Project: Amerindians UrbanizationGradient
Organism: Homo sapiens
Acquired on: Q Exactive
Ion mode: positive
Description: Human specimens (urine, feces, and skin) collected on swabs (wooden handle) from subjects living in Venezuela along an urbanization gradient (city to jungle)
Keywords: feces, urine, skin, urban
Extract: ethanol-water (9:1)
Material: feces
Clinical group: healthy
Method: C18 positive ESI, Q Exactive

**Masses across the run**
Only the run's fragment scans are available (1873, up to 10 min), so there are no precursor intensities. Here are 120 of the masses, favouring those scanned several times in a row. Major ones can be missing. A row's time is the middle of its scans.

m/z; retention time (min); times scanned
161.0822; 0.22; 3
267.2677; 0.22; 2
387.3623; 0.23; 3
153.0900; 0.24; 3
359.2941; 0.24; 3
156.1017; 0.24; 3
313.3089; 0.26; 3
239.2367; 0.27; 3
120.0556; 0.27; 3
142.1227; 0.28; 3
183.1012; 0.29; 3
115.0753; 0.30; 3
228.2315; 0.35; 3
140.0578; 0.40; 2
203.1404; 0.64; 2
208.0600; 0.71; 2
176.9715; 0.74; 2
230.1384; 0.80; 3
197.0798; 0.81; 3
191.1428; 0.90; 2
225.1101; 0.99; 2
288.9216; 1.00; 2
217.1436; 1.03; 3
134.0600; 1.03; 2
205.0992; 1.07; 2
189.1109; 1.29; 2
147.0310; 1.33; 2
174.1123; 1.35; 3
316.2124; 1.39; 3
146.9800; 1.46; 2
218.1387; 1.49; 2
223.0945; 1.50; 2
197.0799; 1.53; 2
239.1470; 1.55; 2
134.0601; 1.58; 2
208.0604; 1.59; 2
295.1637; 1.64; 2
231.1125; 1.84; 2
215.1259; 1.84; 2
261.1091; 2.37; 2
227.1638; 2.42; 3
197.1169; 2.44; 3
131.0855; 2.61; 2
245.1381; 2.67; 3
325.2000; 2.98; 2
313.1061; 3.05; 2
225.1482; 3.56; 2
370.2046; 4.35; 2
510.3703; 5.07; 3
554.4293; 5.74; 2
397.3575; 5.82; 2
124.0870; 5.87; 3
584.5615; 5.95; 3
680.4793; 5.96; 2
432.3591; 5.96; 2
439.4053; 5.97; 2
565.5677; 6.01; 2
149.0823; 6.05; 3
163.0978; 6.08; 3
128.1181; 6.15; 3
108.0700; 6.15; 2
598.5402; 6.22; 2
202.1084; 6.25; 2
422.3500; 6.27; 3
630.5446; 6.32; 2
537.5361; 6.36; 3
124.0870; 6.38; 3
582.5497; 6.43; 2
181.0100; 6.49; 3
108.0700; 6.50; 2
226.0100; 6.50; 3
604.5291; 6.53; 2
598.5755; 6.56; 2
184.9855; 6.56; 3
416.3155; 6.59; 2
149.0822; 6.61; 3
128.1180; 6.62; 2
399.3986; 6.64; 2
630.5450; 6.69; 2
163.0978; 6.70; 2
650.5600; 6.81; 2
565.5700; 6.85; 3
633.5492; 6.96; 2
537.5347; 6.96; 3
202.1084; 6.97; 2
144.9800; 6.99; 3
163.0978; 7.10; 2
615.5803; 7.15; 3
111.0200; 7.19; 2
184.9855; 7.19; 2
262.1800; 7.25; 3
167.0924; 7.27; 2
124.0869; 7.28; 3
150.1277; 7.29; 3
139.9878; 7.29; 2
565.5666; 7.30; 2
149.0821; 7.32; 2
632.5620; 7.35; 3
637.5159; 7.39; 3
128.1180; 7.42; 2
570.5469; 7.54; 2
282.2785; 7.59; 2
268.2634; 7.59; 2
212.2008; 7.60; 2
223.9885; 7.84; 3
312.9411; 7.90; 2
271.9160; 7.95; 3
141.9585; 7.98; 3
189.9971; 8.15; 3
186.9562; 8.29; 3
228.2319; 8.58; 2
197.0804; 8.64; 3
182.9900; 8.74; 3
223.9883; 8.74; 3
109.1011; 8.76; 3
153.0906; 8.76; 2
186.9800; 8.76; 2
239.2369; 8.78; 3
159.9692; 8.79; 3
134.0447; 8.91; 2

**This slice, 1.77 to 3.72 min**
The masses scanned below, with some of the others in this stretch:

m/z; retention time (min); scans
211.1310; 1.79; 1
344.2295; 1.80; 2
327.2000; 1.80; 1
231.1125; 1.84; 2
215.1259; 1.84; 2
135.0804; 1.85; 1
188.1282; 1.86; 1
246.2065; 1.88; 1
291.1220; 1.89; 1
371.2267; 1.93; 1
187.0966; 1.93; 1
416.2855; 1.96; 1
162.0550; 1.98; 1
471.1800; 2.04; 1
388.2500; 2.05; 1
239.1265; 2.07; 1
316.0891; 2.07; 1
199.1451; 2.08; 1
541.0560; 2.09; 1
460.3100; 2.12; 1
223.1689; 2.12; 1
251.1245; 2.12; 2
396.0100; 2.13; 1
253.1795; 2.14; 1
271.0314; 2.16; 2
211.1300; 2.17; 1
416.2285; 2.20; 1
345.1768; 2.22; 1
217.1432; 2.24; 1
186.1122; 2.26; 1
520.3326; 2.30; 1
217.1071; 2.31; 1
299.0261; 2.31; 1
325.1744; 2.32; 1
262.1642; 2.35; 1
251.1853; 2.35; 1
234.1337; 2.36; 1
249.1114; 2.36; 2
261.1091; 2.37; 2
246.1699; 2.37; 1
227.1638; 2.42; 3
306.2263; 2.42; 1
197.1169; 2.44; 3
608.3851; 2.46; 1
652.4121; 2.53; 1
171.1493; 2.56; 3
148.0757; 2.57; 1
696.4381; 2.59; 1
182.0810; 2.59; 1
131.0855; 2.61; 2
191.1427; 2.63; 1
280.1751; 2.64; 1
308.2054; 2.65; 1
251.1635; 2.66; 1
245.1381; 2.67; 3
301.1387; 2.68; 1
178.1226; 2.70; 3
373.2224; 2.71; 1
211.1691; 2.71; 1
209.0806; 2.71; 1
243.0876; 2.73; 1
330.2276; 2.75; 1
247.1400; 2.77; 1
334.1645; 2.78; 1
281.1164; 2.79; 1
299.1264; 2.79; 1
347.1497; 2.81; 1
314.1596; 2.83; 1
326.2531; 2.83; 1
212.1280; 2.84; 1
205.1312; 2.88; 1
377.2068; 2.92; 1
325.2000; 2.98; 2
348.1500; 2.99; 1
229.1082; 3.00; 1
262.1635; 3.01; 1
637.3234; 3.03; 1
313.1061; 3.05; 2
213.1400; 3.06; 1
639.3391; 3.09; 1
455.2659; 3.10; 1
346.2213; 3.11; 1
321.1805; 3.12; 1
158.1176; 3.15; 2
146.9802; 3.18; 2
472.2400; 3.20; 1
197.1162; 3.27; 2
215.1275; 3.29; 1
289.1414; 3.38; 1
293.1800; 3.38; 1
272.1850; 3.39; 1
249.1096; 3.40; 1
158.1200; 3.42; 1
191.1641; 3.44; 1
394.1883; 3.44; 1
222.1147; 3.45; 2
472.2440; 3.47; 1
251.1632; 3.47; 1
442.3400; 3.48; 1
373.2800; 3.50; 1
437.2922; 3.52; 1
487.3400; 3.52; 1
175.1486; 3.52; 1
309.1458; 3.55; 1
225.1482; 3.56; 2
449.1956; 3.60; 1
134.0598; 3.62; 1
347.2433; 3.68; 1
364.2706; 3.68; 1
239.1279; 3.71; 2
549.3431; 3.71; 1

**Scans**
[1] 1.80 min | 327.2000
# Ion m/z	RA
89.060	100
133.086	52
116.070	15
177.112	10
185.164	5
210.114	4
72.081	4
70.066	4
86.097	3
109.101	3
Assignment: C14H30O8, seen as [M+H]+; assigned to heptaethylene glycol, OCCOCCOCCOCCOCCOCCOCCO. Likely class: Organooxygen compounds.
Possible structures for C14H30O8 [M+H]+ (probability):
  heptaethylene glycol, OCCOCCOCCOCCOCCOCCOCCO 96%
  not listed 4%

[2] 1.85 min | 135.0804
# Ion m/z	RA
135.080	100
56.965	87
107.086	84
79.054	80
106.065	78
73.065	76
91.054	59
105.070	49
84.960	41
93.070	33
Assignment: Ion formula C9H11O+; adduct and structure open.

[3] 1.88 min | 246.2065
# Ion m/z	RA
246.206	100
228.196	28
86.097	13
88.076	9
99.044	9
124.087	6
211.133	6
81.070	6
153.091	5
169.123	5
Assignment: Ion formula C13H28NO3+; adduct and structure open.

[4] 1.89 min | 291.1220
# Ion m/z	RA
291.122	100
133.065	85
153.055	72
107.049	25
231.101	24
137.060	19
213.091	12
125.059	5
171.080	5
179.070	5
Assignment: Ion C16H19O5+, likely [M+H]+ of C16H18O5; structure open.

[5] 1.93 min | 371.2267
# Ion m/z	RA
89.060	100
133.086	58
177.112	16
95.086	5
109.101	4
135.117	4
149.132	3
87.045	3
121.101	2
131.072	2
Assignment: C16H34O9, seen as [M+H]+; assigned to Octaethylene glycol, OCCOCCOCCOCCOCCOCCOCCOCCO. Likely class: Organooxygen compounds.
Possible structures for C16H34O9 [M+H]+ (probability):
  Octaethylene glycol, OCCOCCOCCOCCOCCOCCOCCOCCO 91%
  not listed 9%

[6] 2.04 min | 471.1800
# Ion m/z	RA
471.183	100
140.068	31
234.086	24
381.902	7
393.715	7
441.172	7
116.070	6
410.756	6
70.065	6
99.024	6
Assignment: Fragments with one fitting formula: 116.070 C5H10NO2+, 70.065 C4H8N+.

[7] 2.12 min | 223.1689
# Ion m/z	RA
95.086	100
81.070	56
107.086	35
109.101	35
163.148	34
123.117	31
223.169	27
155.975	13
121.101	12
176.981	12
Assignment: Ion C14H23O2+, likely [M+H]+ of C14H22O2; structure open.

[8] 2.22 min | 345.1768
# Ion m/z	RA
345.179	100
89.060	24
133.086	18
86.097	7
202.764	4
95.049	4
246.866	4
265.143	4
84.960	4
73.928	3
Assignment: Ranked ion formulas (unconfirmed): C14H25N4O6+ 0.15. Fragments with one fitting formula: 95.049 C6H7O+, 89.060 C4H9O2+, 86.097 C5H12N+.

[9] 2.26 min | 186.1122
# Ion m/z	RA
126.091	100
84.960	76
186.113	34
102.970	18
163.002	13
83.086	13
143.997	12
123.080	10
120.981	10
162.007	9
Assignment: Ion formula C9H16NO3+; adduct and structure open. A better scan would help confirm this.

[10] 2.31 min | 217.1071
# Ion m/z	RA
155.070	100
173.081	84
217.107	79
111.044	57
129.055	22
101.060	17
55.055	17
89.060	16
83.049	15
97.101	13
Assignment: Ion formula C10H17O5+; adduct and structure open.

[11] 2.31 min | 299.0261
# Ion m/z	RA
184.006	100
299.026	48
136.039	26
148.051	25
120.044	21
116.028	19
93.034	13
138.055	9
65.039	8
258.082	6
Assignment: Ion C10H11N4O3S2+, likely [M+H]+ of C10H10N4O3S2; structure open. Likely class: Benzene and substituted derivatives.
Possible structures for C10H10N4O3S2 [M+H]+ (probability):
  Cc1nnc(NS(=O)(=O)c2ccc(NC=O)cc2)s1 (in silico) 22%
  not listed 78%

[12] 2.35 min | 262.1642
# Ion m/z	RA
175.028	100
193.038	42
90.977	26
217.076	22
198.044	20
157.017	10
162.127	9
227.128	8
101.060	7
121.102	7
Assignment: Ion formula probably C12H24NO5+. A better scan would help confirm this. Much of the strong signal is not assigned to this ion.

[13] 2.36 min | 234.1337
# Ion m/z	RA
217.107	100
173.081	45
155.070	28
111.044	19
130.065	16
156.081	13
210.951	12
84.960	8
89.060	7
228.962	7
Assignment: Ion formula C10H20NO5+; adduct and structure open.

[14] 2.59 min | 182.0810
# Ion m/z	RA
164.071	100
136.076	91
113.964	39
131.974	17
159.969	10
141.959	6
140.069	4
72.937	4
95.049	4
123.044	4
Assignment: Ion C9H12NO3+, likely [M+H]+ of C9H11NO3; structure open.

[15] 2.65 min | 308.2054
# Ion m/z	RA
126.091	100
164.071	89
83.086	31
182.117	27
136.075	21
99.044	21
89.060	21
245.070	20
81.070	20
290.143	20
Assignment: Ranked ion formulas (unconfirmed): C14H30NO6+ 0.25. Fragments with one fitting formula: 99.044 C5H7O2+, 89.060 C4H9O2+, 83.086 C6H11+, 81.070 C6H9+.

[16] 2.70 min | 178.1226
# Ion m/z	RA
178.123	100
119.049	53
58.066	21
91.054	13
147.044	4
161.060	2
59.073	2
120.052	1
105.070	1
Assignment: Ion formula C11H16NO+; adduct and structure open. Likely class: Benzene and substituted derivatives.
Possible structures for C11H16NO [M]+ (probability):
  (3-formylphenyl)methyl-trimethylazanium, C[N+](C)(C)Cc1cccc(C=O)c1 31%
  (2-formylphenyl)methyl-trimethylazanium, C[N+](C)(C)Cc1ccccc1C=O 27%
  trimethyl(phenacyl)azanium, C[N+](C)(C)CC(=O)c1ccccc1 16%
  (4-formylphenyl)methyl-trimethylazanium, C[N+](C)(C)Cc1ccc(C=O)cc1 4%
  not listed 22%

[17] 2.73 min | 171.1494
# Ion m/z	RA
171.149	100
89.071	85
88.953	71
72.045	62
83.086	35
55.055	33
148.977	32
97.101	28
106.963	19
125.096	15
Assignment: Ion formula C9H19N2O+; adduct and structure open.
Possible structures for C9H18N2O [M+H]+ (probability):
  3-Cyclohexyl-1,1-dimethylurea, CN(C)C(=O)NC1CCCCC1 36%
  not listed 64%

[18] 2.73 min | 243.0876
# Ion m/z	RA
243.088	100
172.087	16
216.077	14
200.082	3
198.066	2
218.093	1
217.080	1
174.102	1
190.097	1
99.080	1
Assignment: Level 2: lumichrome | C12H10N4O2 | [M+H]+ | Cc1cc2nc3nc(O)nc(O)c3nc2cc1C A positional isomer or stereoisomer could give the same spectrum. Compound class: Organoheterocyclic compounds / Pteridines and derivatives.

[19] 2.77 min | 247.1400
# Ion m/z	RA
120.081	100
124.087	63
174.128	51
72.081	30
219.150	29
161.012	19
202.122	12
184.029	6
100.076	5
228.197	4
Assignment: Fragments with one fitting formula: 174.128 C12H16N+, 120.081 C8H10N+, 72.081 C4H10N+.

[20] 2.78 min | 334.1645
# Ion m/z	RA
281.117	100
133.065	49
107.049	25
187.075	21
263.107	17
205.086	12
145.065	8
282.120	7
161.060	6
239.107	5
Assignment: Ion formula C18H24NO5+; adduct and structure open.

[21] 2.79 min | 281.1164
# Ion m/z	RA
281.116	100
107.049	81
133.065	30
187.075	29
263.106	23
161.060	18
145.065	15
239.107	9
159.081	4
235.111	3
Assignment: Ion formula C18H17O3+; adduct and structure open.
Possible structures (probability):
  Enterolactone, O=C1OCC(Cc2cccc(O)c2)C1Cc1cccc(O)c1 as [M+H-H2O]+ 24%
  O=CC(=Cc1ccc(O)cc1)CC=Cc1ccc(O)cc1 as [M+H]+ 9%
  not listed 67%

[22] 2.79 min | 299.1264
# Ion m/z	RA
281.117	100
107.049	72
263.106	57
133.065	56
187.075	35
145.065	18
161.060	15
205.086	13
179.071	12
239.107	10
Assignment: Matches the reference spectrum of Enterolactone. Formula C18H18O4, ion [M+H]+, structure O=C1OCC(Cc2cccc(O)c2)C1Cc1cccc(O)c1. No standard was run, so an isomer is possible. Class: Lignans, neolignans and related compounds / Furanoid lignans.

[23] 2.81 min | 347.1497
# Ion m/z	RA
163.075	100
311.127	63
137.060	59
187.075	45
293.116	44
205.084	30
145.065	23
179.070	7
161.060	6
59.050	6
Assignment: Ion C19H23O6+, likely [M+H]+ of C19H22O6; structure open.

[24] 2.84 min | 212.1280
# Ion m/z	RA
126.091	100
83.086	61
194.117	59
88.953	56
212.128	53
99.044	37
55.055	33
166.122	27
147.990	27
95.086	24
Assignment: Ion formula probably C11H18NO3+.

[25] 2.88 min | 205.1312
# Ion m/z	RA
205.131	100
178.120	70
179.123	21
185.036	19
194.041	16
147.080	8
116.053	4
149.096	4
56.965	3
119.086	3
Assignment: Ion C10H18N2NaO+, likely [M+Na]+ of C10H18N2O; structure open. This ion alone may not settle the call.

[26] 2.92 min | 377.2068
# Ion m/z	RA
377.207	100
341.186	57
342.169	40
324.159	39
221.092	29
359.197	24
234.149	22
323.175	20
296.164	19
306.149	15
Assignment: Ion formula probably C20H29N2O5+.

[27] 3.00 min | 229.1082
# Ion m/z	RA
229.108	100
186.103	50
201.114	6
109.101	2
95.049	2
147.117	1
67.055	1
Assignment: Ion formula probably C12H13N4O+.
Possible structures for C12H12N4O [M+H]+ (probability):
  CC1(C)CC2(C)OC(=N)C1(C#N)C2(C#N)C#N 39%
  not listed 61%

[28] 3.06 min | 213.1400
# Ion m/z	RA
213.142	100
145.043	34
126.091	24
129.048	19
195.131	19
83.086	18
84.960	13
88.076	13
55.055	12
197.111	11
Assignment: Fragments with one fitting formula: 83.086 C6H11+, 55.055 C4H7+.

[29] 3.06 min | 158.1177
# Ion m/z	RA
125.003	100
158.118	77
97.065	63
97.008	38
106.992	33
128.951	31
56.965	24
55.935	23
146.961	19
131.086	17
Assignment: Ion formula probably C8H16NO2+. The call may need more than this one scan. Much of the strong signal is not assigned to this ion.

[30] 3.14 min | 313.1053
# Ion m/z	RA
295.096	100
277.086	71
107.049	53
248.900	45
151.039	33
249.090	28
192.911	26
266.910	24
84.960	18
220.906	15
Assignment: Ion formula probably C18H17O5+.

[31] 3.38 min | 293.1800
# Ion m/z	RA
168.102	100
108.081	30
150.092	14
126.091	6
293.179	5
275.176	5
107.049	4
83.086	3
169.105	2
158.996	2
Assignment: Fragments with one fitting formula: 108.081 C7H10N+.

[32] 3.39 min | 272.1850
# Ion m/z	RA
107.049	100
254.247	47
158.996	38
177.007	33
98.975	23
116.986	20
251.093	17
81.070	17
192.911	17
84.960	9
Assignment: Ion formula probably C14H26NO4+. Much of the strong signal is not assigned to this ion.

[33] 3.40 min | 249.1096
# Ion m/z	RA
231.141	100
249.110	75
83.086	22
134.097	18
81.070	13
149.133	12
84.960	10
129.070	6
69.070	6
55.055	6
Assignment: Ion formula C12H18NaO4+; adduct and structure open. This ion alone may not settle the call.

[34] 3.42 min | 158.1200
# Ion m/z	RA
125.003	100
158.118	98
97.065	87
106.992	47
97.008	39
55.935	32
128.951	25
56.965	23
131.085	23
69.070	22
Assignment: Ion formula C8H16NO2+; adduct and structure open. Much of the strong signal is not assigned to this ion.

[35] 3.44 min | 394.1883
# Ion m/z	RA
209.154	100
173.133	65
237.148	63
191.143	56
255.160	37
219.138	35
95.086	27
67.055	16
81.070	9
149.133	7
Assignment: Ranked ion formulas (unconfirmed): C17H32NO7S+ 0.19. Fragments with one fitting formula: 173.133 C13H17+, 149.133 C11H17+, 95.086 C7H11+, 81.070 C6H9+, 67.055 C5H7+.

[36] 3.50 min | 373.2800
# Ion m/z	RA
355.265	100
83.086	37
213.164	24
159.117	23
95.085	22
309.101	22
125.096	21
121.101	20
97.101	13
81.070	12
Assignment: Fragments with one fitting formula: 159.117 C12H15+, 121.101 C9H13+, 97.101 C7H13+, 95.085 C7H11+, 83.086 C6H11+.

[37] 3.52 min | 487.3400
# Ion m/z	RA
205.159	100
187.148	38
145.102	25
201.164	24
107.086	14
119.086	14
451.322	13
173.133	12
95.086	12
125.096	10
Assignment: Ion C30H47O5+, likely [M+H]+ of C30H46O5; structure open.

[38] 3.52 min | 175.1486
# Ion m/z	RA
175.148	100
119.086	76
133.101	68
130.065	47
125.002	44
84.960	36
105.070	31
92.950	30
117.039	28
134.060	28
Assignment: Ion formula C13H19+; adduct and structure open.

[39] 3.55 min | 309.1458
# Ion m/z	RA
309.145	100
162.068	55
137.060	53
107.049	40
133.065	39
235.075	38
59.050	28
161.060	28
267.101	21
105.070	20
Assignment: Ranked ion formulas (unconfirmed): C18H22NaO3+ 0.09. Fragments with one fitting formula: 107.049 C7H7O+, 105.070 C8H9+, 59.050 C3H7O+.

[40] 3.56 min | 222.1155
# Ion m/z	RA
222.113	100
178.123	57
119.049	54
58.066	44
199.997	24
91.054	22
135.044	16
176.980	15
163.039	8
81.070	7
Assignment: Fragments with one fitting formula: 58.066 C3H8N+.

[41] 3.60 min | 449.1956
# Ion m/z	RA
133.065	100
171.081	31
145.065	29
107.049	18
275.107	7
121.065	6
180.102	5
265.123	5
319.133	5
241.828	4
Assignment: Ion C27H29O6+, likely [M+H]+ of C27H28O6; structure open.

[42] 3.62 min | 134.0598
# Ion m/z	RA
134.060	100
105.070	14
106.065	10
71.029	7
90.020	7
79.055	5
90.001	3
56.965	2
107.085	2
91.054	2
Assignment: Ion C8H8NO+, likely [M+H]+ of C8H7NO; structure open.

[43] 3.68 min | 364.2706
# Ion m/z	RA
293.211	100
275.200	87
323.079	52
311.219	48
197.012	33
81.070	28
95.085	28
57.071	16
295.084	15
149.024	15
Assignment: Ion C18H38NO6+, likely [M+NH4]+ of C18H34O6; structure open. A better scan would help confirm this.
Possible structures for C18H34O6 [M+NH4]+ (probability):
  Phloionic acid, O=C(O)CCCCCCCC(O)C(O)CCCCCCCC(=O)O 33%
  not listed 67%

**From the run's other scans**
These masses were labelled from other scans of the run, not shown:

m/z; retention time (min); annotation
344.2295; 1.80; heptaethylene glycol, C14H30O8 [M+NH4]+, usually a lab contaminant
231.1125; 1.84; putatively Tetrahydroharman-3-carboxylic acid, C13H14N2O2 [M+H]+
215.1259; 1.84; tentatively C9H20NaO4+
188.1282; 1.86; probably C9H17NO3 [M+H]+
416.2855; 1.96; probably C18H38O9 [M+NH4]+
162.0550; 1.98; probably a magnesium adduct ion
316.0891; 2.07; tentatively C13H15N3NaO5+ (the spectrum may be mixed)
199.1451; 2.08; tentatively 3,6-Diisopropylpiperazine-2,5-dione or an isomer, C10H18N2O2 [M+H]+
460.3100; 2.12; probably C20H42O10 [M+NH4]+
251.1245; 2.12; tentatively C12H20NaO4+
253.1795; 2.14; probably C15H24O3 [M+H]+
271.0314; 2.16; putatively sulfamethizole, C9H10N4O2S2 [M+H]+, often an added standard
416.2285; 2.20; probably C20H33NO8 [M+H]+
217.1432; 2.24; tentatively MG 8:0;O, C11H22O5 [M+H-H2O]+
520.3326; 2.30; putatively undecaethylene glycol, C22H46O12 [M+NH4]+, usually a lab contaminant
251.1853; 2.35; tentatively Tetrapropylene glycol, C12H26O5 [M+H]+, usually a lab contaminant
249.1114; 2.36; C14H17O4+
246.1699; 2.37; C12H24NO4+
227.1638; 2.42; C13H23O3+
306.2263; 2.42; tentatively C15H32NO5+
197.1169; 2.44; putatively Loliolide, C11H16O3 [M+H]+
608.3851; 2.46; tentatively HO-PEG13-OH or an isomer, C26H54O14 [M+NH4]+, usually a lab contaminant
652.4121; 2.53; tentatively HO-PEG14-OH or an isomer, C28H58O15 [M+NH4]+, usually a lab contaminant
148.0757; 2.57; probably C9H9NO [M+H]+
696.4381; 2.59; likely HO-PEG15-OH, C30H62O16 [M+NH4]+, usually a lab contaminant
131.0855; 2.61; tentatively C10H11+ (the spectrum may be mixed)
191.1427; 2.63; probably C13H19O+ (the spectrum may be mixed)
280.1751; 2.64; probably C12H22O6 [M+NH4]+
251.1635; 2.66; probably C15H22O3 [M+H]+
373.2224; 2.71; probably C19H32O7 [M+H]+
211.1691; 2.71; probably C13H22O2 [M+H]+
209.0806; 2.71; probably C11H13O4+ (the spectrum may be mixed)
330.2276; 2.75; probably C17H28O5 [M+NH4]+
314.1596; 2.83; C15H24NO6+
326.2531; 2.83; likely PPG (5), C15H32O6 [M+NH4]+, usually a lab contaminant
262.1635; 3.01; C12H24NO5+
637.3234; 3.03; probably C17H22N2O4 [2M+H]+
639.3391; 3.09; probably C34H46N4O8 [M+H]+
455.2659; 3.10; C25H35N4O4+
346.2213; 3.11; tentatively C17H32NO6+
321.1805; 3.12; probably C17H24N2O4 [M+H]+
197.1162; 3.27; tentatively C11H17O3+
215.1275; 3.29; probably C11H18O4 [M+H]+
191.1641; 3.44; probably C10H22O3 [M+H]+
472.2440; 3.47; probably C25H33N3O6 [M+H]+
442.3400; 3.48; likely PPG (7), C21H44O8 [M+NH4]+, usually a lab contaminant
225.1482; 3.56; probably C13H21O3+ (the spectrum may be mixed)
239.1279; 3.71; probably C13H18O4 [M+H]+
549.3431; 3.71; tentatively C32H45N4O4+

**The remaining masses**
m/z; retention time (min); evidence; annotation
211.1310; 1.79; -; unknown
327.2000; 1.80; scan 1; heptaethylene glycol, C14H30O8 [M+H]+, usually a lab contaminant
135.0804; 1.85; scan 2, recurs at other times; C9H11O+ (perhaps background, or a peak's tail)
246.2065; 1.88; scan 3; C13H28NO3+
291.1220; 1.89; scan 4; probably C16H18O5 [M+H]+
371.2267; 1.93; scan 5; Octaethylene glycol, C16H34O9 [M+H]+, usually a lab contaminant
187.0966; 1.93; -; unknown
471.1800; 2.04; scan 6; unknown
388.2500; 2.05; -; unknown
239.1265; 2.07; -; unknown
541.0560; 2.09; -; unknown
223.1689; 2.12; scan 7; probably C14H22O2 [M+H]+
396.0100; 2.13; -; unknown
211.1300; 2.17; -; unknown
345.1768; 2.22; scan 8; unknown
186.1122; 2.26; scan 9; probably C9H16NO3+
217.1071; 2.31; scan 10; C10H17O5+
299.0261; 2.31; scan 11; probably C10H10N4O3S2 [M+H]+
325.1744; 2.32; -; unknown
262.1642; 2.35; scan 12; tentatively C12H24NO5+ (the spectrum may be mixed)
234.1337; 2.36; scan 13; C10H20NO5+
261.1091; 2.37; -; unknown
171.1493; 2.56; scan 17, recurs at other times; C9H19N2O+ (perhaps background, or a peak's tail)
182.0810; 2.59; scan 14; probably C9H11NO3 [M+H]+
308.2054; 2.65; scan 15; unknown
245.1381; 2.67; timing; probably [M+H-H2O]+ of the molecule that gives 280.1751 (C12H22O6)
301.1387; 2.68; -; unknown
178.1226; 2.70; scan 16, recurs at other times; C11H16NO+ (perhaps background, or a peak's tail)
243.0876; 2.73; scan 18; putatively lumichrome, C12H10N4O2 [M+H]+
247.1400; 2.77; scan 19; unknown
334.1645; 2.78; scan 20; C18H24NO5+
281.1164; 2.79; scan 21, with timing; probably [M+H-H2O]+ of the molecule that gives 299.1264 (putatively Enterolactone)
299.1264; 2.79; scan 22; putatively Enterolactone, C18H18O4 [M+H]+
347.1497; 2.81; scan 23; probably C19H22O6 [M+H]+
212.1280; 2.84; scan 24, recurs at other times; tentatively C11H18NO3+ (perhaps background, or a peak's tail)
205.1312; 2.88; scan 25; probably C10H18N2O [M+Na]+
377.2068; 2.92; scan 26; tentatively C20H29N2O5+
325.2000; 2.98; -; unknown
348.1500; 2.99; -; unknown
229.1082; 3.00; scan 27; tentatively C12H13N4O+
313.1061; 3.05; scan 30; tentatively C18H17O5+
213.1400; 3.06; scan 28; unknown
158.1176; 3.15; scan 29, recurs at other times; tentatively C8H16NO2+ (the spectrum may be mixed) (perhaps background, or a peak's tail)
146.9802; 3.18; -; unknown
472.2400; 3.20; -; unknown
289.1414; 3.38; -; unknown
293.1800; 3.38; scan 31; unknown
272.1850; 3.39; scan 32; tentatively C14H26NO4+ (the spectrum may be mixed)
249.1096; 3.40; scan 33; probably C12H18NaO4+
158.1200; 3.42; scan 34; probably C8H16NO2+ (the spectrum may be mixed)
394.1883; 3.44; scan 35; unknown
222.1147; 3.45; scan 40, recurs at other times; unknown (perhaps background, or a peak's tail)
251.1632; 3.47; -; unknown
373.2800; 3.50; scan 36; unknown
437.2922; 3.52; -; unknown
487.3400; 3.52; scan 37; probably C30H46O5 [M+H]+
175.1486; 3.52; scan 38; probably C13H19+
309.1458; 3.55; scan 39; unknown
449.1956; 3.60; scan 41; probably C27H28O6 [M+H]+
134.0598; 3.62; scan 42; probably C8H7NO [M+H]+
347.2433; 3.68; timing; probably [M+H]+ of the molecule that gives 364.2706 (C18H34O6)
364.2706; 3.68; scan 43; probably C18H34O6 [M+NH4]+

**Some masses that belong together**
- At 2.64 min, 2 masses probably come from one molecule, C12H22O6: 280.1751 [M+NH4]+ and 245.1381 [M+H-H2O]+.
- At 2.79 min, 2 masses probably come from one molecule, putatively Enterolactone (C18H18O4): 299.1264 [M+H]+ and 281.1164 [M+H-H2O]+.
- At 3.68 min, 2 masses probably come from one molecule, C18H34O6: 364.2706 [M+NH4]+ and 347.2433 [M+H]+.